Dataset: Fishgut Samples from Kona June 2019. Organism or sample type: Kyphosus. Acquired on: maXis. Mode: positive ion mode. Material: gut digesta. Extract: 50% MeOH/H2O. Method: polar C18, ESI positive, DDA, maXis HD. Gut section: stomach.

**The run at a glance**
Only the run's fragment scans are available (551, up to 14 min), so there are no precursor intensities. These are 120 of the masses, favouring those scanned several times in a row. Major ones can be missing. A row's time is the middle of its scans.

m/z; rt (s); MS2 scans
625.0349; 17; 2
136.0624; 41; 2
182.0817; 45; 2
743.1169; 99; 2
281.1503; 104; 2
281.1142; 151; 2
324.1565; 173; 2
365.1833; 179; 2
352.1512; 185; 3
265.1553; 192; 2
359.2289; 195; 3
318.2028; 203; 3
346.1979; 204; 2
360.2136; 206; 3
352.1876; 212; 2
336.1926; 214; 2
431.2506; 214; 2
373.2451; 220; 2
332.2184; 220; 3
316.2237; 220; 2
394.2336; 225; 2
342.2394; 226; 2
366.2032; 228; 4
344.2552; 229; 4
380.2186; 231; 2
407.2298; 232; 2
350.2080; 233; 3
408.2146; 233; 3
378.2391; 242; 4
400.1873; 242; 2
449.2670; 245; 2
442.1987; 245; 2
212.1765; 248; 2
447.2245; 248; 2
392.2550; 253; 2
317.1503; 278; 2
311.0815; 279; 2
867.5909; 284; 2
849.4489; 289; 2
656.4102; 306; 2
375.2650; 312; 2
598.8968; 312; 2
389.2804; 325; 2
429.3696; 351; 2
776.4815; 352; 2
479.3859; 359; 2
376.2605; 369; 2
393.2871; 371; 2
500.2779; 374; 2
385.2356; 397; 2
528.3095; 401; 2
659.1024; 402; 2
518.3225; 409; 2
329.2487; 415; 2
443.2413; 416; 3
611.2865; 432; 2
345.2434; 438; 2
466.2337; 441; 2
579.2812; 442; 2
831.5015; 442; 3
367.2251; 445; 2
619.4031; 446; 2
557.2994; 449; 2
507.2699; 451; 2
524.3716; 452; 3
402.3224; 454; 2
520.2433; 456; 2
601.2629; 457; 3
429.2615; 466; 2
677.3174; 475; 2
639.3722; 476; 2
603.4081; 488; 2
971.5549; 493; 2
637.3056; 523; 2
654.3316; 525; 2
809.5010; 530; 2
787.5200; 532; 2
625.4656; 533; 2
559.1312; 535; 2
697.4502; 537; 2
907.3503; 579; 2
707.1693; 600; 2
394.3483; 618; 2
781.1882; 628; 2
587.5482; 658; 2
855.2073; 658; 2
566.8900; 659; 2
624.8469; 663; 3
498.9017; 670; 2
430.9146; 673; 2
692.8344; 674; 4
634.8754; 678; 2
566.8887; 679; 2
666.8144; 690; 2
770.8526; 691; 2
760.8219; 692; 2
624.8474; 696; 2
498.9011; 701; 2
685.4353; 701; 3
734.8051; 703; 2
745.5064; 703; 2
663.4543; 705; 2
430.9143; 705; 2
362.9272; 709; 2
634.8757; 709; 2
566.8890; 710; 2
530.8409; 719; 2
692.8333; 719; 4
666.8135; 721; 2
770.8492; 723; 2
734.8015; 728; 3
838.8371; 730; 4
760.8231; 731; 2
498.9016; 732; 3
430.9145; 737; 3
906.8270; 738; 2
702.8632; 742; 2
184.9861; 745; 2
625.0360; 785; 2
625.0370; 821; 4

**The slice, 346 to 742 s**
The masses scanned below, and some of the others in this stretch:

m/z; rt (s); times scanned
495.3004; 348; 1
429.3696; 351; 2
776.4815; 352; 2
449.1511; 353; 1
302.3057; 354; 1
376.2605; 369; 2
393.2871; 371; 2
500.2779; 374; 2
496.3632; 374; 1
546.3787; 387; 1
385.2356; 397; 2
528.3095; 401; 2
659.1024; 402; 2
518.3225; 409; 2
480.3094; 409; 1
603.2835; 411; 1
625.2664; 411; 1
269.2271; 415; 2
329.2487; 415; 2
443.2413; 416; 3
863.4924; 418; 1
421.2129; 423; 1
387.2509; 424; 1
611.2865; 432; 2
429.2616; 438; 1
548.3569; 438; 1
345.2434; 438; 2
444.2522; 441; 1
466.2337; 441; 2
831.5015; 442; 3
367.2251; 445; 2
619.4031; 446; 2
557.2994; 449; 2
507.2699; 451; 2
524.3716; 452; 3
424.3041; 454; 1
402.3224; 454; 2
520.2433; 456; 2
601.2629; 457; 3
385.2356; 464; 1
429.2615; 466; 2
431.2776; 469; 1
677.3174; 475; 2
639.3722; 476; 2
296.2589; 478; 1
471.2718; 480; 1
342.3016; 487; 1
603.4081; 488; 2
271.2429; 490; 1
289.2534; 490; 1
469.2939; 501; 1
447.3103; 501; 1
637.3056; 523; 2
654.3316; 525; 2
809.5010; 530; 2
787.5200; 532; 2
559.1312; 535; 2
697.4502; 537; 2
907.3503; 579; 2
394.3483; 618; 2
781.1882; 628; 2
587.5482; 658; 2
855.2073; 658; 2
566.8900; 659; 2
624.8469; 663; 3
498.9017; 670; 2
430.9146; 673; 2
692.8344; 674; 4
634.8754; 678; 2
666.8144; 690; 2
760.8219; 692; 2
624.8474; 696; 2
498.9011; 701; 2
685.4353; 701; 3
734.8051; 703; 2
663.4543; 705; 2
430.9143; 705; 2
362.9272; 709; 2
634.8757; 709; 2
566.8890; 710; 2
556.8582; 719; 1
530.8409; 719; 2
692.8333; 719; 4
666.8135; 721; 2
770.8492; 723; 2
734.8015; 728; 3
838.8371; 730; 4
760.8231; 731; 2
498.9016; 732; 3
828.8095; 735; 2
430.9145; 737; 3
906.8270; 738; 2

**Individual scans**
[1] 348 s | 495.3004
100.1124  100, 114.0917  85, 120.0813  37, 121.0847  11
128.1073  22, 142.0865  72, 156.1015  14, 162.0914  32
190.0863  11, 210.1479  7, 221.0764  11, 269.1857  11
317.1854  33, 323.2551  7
Low-mass fragments fit 162.0914 C10H12NO+, 142.0865 C7H12NO2+, 128.1073 C7H14NO+, 120.0813 C8H10N+, 114.0917 C6H12NO+, 100.1124 C6H14N+. Commonly read as 120.0813 (phenylalanine immonium), though other structures fit.

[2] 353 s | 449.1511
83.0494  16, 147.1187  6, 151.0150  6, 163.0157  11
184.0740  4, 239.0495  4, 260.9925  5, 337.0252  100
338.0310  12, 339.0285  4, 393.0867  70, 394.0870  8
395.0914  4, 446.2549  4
[M+H]+ of C19H30O8P2; best candidate, uncertain: CC(C)(C)c1ccc(OP2(=O)OCC3(COP(=O)(O)OC3)CO2)c(C(C)(C)C)c1.
Assigned peaks: 83.0494 = C5H7O+; 151.0150 = C4H8O4P+; 163.0157 = C5H8O4P+; 260.9925 = C5H11O8P2+; 337.0252 = C11H15O8P2+; 393.0867 = C15H23O8P2+ loss of C4H8
Ranked candidates for C19H30O8P2 [M+H]+: CC(C)(C)c1ccc(OP2(=O)OCC3(COP(=O)(O)OC3)CO2)c(C(C)(C)C)c1, p=0.50; other, p=0.50

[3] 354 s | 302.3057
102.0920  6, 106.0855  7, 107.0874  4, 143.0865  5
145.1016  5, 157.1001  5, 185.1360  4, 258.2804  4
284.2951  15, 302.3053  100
Composition C18H40NO2+; not identified further.

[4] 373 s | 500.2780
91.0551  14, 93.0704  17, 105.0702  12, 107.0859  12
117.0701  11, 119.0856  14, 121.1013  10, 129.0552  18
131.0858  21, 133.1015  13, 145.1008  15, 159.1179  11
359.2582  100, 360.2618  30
lysophosphatidylethanolamine; LPE 20:5; C25H42NO7P; [M+H]+.
Assigned peaks: 91.0551 = C7H7+; 93.0704 = C7H9+; 105.0702 = C8H9+; 107.0859 = C8H11+; 117.0701 = C9H9+; 119.0856 = C9H11+; 121.1013 = C9H13+; 129.0552 = C6H9O3+; 131.0858 = C10H11+; 133.1015 = C10H13+; 145.1008 = C11H13+; 159.1179 = C12H15+; 359.2582 = C23H35O3+

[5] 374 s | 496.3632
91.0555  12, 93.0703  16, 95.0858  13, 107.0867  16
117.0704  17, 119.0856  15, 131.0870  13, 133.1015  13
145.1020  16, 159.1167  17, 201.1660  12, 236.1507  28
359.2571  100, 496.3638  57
Low-mass fragments fit 145.1020 C11H13+, 133.1015 C10H13+, 119.0856 C9H11+, 117.0704 C9H9+, 95.0858 C7H11+, 93.0703 C7H9+.

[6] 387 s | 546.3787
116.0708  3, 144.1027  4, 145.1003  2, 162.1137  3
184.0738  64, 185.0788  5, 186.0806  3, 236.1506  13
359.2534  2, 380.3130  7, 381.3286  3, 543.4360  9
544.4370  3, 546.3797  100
lyso-DGTS or lyso-DGTA betaine lipid; LDGTS 22:6; C32H51NO6; [M+H]+.
Assigned peaks: 116.0708 = C5H10NO2+; 144.1027 = C7H14NO2+; 162.1137 = C7H16NO3+; 236.1506 = C10H22NO5+; 546.3797 = C32H52NO6+ precursor

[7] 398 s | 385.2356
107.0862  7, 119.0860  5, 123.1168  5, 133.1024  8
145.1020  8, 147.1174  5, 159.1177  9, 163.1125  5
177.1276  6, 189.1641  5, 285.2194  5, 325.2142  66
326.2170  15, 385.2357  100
C22H34NaO4+ fits the precursor's mass; [M+Na]+ of C22H34O4. Structure not assigned.
Assigned peaks: 107.0862 = C8H11+; 119.0860 = C9H11+; 123.1168 = C9H15+; 133.1024 = C10H13+; 145.1020 = C11H13+; 147.1174 = C11H15+; 159.1177 = C12H15+; 163.1125 = C11H15O+; 177.1276 = C12H17O+; 189.1641 = C14H21+; 285.2194 = C18H30NaO+; 325.2142 = C20H30NaO2+ loss of C2H4O2; 385.2357 = C22H34NaO4+ precursor

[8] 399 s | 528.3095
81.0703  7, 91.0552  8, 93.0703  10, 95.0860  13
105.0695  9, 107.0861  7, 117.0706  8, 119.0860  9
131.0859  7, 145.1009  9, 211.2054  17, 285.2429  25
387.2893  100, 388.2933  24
Level 3: LPE 22:5 | C27H46NO7P | [M+H]+.
Assigned peaks: 81.0703 = C6H9+; 91.0552 = C7H7+; 93.0703 = C7H9+; 95.0860 = C7H11+; 105.0695 = C8H9+; 107.0861 = C8H11+; 117.0706 = C9H9+; 119.0860 = C9H11+; 131.0859 = C10H11+; 145.1009 = C11H13+; 211.2054 = C14H27O+; 285.2429 = C17H33O3+; 387.2893 = C25H39O3+

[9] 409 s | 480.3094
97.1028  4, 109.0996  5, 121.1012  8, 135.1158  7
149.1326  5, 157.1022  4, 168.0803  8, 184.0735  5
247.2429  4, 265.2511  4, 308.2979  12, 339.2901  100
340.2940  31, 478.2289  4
Level 3: LPE 18:1 | C23H46NO7P | [M+H]+.
Assigned peaks: 121.1012 = C9H13+; 149.1326 = C11H17+; 157.1022 = C12H13+; 168.0803 = C12H10N+; 247.2429 = C18H31+; 339.2901 = C21H39O3+

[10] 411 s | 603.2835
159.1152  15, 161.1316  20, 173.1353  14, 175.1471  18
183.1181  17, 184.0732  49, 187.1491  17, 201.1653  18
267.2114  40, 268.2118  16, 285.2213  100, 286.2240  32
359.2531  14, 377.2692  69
Unknown.

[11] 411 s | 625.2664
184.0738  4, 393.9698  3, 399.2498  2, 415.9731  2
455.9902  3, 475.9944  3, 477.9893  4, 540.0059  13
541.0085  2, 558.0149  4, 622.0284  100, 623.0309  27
Ion formula probably C29H46NaO11S+. This ion alone may not settle the call. Some main peaks are unassigned, so the spectrum may be mixed.

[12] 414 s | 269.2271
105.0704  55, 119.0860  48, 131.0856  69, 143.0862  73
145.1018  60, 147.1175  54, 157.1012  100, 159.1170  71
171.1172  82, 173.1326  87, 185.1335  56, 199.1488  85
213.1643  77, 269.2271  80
Composition C20H29+; not identified further.
Assigned peaks: 105.0704 = C8H9+; 119.0860 = C9H11+; 131.0856 = C10H11+; 143.0862 = C11H11+; 145.1018 = C11H13+; 147.1175 = C11H15+; 157.1012 = C12H13+; 159.1170 = C12H15+; 171.1172 = C13H15+ loss of C7H14; 173.1326 = C13H17+ loss of C7H12; 185.1335 = C14H17+ loss of C6H12; 199.1488 = C15H19+ loss of C5H10; 213.1643 = C16H21+ loss of C4H8; 269.2271 = C20H29+ precursor

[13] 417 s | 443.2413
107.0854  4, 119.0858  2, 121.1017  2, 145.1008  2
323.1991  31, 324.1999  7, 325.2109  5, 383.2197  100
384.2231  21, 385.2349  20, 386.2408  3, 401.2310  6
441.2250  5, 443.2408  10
Ion C24H36NaO6+, likely [M+Na]+ of C24H36O6; structure open. Class: Prenol lipids.
Assigned peaks: 107.0854 = C8H11+; 323.1991 = C20H28NaO2+; 383.2197 = C22H32NaO4+ loss of C2H4O2; 385.2349 = C22H34NaO4+ loss of C2H2O2; 401.2310 = C22H34NaO5+ loss of C2H2O; 443.2408 = C24H36NaO6+ precursor

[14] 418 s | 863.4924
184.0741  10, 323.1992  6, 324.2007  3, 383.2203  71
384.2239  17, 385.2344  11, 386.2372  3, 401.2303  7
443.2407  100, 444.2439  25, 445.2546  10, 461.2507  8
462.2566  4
Comes out with scan 13, and together they fit one molecule, C24H36O6, as [M+Na]+ there and [2M+Na]+ here. The ion is then C48H72NaO12+.
Assigned peaks: 323.1992 = C20H28NaO2+; 383.2203 = C22H32NaO4+; 401.2303 = C22H34NaO5+; 443.2407 = C24H36NaO6+; 445.2546 = C33H33O+

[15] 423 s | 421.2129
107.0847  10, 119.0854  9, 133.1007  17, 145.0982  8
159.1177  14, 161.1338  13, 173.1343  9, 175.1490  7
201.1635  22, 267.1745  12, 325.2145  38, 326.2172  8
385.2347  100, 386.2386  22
Low-mass fragments fit 159.1177 C12H15+, 119.0854 C9H11+.

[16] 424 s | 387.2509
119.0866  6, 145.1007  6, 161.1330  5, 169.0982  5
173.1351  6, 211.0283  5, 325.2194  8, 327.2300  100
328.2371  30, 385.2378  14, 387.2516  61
Ion C22H36NaO4+, likely [M+Na]+ of C22H36O4; structure open.
Assigned peaks: 119.0866 = C9H11+; 145.1007 = C11H13+; 161.1330 = C12H17+; 327.2300 = C20H32NaO2+ loss of C2H4O2; 387.2516 = C22H36NaO4+ precursor

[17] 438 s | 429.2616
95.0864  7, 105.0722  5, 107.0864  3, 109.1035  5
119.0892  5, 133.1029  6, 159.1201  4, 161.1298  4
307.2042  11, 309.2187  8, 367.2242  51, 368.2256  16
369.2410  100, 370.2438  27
Ion C24H38NaO5+, likely [M+Na]+ of C24H38O5; structure open.
Assigned peaks: 95.0864 = C7H11+; 307.2042 = C20H28NaO+; 369.2410 = C22H34NaO3+ loss of C2H4O2

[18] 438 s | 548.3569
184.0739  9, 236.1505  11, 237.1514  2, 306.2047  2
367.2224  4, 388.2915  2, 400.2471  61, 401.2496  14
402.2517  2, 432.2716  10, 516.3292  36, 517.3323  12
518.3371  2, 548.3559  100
Ion formula probably C29H51NNaO7+.
Assigned peaks: 236.1505 = C10H22NO5+; 400.2471 = C22H35NNaO4+; 548.3559 = C29H51NNaO7+ precursor

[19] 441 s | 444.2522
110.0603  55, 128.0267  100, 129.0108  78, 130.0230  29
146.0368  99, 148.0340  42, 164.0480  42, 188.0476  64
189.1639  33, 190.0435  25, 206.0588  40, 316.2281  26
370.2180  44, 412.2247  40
Low-mass fragments fit 110.0603 C6H8NO+.

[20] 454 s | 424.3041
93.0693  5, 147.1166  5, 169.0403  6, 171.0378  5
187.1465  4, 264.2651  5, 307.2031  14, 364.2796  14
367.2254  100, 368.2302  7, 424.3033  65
Composition C22H43NNaO5+; not identified further. This ion alone may not settle the call. Some main peaks are unassigned, so the spectrum may be mixed.

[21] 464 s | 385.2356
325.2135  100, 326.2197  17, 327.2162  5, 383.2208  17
Composition C22H34NaO4+; not identified further.

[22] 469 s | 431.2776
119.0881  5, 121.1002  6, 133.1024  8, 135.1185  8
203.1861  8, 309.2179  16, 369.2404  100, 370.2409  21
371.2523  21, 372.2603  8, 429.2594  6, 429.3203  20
Ion formula probably C24H40NaO5+.
Assigned peaks: 133.1024 = C10H13+; 369.2404 = C22H34NaO3+ loss of C2H6O2

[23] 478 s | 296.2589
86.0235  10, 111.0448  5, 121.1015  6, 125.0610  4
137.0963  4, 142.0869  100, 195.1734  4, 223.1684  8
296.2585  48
Ion C18H34NO2+, likely [M+H]+ of C18H33NO2; structure open. Class: Fatty Acyls.
Assigned peaks: 86.0235 = C3H4NO2+; 111.0448 = C6H7O2+; 121.1015 = C9H13+; 125.0610 = C7H9O2+; 137.0963 = C9H13O+; 142.0869 = C7H12NO2+; 296.2585 = C18H34NO2+ precursor

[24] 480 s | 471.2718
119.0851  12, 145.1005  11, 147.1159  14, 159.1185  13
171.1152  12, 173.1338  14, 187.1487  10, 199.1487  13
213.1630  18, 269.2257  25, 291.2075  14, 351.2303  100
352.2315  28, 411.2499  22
Ion C26H40NaO6+, likely [M+Na]+ of C26H40O6; structure open.
Assigned peaks: 119.0851 = C9H11+; 173.1338 = C13H17+; 187.1487 = C14H19+; 199.1487 = C15H19+; 351.2303 = C22H32NaO2+
Ranked candidates for C26H40O6 [M+Na]+: CC(=O)OC1CC=C(C)CCC2CC(OC(C)=O)C(C)(CCC=C1C)CC2(C)OC(C)=O, p=0.08; CC(=O)OC1C=C(C)CC(OC(C)=O)C2C(C(C)(C)OC(C)=O)CCC2(C)C=CC(C)C1 (in silico), p=0.04; CC(=O)OC1CC(C)(OC(C)=O)C=CCC(C)C=CC2(C)CCC(C(C)(C)OC(C)=O)C12, p=0.04; CC(=O)OC1C=C(C)CCC(C(C)(C)OC(C)=O)CC=C(C)CC(OC(C)=O)C=C(C)C1 (in silico), p=0.04; other, p=0.80

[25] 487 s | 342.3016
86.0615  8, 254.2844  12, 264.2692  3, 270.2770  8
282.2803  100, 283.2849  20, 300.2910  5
Composition C20H40NO3+; not identified further.
Assigned peaks: 254.2844 = C17H36N+ loss of C3H4O3; 282.2803 = C18H36NO+ loss of C2H4O2; 300.2910 = C18H38NO2+ loss of C2H2O
Ranked candidates: CCCCCCCCCCCCCCCC(=O)C(CO)NC(C)=O as [M+H]+ (in silico), p=0.16; [(2S,3S,4R)-2-amino-3,4-dihydroxyoctadecyl] acetate, CCCCCCCCCCCCCCC(O)C(O)C(N)COC(C)=O as [M+H-H2O]+, p=0.04; other, p=0.80

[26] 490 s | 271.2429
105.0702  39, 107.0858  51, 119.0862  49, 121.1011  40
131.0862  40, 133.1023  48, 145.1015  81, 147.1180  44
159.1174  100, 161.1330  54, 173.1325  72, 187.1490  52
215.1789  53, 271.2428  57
Composition C20H31+; not identified further.
Assigned peaks: 105.0702 = C8H9+; 107.0858 = C8H11+; 119.0862 = C9H11+; 121.1011 = C9H13+; 131.0862 = C10H11+; 133.1023 = C10H13+; 145.1015 = C11H13+; 147.1180 = C11H15+; 159.1174 = C12H15+; 161.1330 = C12H17+; 173.1325 = C13H17+ loss of C7H14; 187.1490 = C14H19+ loss of C6H12; 271.2428 = C20H31+ precursor

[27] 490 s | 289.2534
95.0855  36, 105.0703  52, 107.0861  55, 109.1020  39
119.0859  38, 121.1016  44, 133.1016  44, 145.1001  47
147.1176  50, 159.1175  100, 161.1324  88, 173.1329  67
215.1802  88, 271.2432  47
Composition C20H33O+; not identified further.
Assigned peaks: 95.0855 = C7H11+; 105.0703 = C8H9+; 107.0861 = C8H11+; 109.1020 = C8H13+; 119.0859 = C9H11+; 121.1016 = C9H13+; 133.1016 = C10H13+; 147.1176 = C11H15+; 159.1175 = C12H15+; 161.1324 = C12H17+; 173.1329 = C13H17+; 215.1802 = C16H23+ loss of C4H10O; 271.2432 = C20H31+ loss of H2O

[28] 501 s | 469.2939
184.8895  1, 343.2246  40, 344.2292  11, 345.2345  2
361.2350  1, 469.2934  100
Ion formula probably C27H42NaO5+.
Assigned peaks: 343.2246 = C20H32NaO3+; 469.2934 = C27H42NaO5+ precursor
Ranked candidates for C27H42O5 [M+Na]+: CC(C)CCCC(C)C1CCC2C(=CC(=O)OC3(C)CCC(O)CC3=O)C(=O)CCC21C, p=0.10; trihydroxy-24-oxocalciol, C=C1C(=CC=C2CCCC3(C)C2CCC3C(C)CC(O)C(=O)C(C)(C)O)CC(O)CC1O, p=0.04; other, p=0.86

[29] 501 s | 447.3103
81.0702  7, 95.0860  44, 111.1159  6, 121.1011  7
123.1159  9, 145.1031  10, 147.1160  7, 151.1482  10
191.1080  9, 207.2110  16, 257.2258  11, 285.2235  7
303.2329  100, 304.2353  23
Composition C27H43O5+; not identified further.
Assigned peaks: 81.0702 = C6H9+; 95.0860 = C7H11+; 121.1011 = C9H13+; 151.1482 = C11H19+; 191.1080 = C12H15O2+; 207.2110 = C15H27+; 303.2329 = C20H31O2+
Ranked candidates for C27H42O5 [M+H]+: CC(C)CCCC(C)C1CCC2C(=CC(=O)OC3(C)CCC(O)CC3=O)C(=O)CCC21C, p=0.18; other, p=0.82

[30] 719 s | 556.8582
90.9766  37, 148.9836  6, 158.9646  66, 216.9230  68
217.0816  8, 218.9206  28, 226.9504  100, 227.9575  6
Likely inorganic or metal-containing ion.

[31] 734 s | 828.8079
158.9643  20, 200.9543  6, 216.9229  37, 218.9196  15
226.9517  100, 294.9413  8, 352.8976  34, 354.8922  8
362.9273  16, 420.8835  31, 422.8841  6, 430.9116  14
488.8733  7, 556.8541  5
Likely salt cluster ion: C11H11O22ClNa13+.

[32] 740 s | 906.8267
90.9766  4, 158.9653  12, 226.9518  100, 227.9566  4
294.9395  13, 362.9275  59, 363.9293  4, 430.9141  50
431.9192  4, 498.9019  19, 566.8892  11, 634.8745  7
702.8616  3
Likely salt cluster ion.

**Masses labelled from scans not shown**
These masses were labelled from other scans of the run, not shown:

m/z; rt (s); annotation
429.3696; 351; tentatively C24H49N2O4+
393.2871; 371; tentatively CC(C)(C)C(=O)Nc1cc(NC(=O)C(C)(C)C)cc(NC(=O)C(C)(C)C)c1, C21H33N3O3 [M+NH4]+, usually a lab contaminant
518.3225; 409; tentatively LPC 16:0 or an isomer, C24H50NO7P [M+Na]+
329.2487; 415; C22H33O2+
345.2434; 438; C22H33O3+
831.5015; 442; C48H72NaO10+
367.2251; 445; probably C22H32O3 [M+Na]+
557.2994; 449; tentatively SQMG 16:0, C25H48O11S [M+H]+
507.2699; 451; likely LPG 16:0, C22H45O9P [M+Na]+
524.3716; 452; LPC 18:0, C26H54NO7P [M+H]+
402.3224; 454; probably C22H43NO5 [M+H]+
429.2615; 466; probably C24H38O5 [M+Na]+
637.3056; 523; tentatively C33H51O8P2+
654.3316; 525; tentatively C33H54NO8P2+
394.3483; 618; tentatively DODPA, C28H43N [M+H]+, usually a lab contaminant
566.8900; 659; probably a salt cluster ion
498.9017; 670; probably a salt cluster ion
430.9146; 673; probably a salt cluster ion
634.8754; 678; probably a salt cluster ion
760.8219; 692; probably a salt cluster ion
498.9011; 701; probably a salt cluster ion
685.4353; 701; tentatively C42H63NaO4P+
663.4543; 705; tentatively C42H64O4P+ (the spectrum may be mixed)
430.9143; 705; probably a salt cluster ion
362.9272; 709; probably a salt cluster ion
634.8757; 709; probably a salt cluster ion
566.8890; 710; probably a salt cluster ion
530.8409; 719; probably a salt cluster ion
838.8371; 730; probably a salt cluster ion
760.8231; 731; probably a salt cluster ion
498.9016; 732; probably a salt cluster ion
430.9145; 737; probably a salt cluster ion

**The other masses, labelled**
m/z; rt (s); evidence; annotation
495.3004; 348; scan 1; unlabelled
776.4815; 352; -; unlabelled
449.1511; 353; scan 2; tentatively CC(C)(C)c1ccc(OP2(=O)OCC3(COP(=O)(O)OC3)CO2)c(C(C)(C)C)c1, C19H30O8P2 [M+H]+, usually a lab contaminant
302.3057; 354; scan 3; probably C18H40NO2+
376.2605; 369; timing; probably [M+H]+ of the molecule that gives 393.2871 (C21H33N3O3), usually a lab contaminant
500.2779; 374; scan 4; LPE 20:5, C25H42NO7P [M+H]+
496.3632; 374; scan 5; unlabelled
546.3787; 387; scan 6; LDGTS 22:6, C32H51NO6 [M+H]+
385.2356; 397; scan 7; probably C22H34O4 [M+Na]+
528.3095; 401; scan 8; LPE 22:5, C27H46NO7P [M+H]+
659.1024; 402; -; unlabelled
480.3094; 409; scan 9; LPE 18:1, C23H46NO7P [M+H]+
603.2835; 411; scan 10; unlabelled
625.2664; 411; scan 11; tentatively C29H46NaO11S+ (the spectrum may be mixed)
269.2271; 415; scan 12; C20H29+
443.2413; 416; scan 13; probably C24H36O6 [M+Na]+
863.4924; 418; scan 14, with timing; probably [2M+Na]+ of the molecule that gives 443.2413 (C24H36O6)
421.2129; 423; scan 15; unlabelled
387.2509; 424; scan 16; probably C22H36O4 [M+Na]+
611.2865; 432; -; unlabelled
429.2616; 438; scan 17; probably C24H38O5 [M+Na]+
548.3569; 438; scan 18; tentatively C29H51NNaO7+
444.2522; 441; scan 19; unlabelled
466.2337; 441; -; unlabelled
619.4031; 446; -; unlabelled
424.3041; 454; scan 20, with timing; probably [M+Na]+ of the molecule that gives 402.3224 (C22H43NO5)
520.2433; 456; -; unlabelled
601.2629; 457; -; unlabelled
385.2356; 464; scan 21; probably C22H34NaO4+
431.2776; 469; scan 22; tentatively C24H40NaO5+
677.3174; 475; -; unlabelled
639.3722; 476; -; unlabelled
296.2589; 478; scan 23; probably C18H33NO2 [M+H]+
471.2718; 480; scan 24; probably C26H40O6 [M+Na]+
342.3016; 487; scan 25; C20H40NO3+
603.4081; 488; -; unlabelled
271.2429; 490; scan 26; C20H31+
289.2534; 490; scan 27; C20H33O+
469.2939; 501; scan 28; tentatively C27H42NaO5+
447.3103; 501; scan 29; C27H43O5+
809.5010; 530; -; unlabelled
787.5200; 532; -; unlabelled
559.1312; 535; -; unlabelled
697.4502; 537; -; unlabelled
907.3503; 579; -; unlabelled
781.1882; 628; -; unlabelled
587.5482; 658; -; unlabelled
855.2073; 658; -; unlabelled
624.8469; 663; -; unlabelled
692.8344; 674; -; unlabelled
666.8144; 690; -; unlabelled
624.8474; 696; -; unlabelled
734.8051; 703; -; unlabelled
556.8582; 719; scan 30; probably an inorganic or metal-containing ion
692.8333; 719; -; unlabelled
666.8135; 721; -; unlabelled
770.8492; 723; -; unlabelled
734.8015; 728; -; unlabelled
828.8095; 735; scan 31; probably a salt cluster ion
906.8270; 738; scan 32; probably a salt cluster ion

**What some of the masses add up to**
- At 371 s, 2 masses probably come from one molecule, tentatively CC(C)(C)C(=O)Nc1cc(NC(=O)C(C)(C)C)cc(NC(=O)C(C)(C)C)c1 (C21H33N3O3), usually a lab contaminant: 393.2871 [M+NH4]+ and 376.2605 [M+H]+.
- At 416 s, 2 masses probably come from one molecule, C24H36O6: 443.2413 [M+Na]+ and 863.4924 [2M+Na]+.
- At 454 s, 2 masses probably come from one molecule, C22H43NO5: 402.3224 [M+H]+ and 424.3041 [M+Na]+.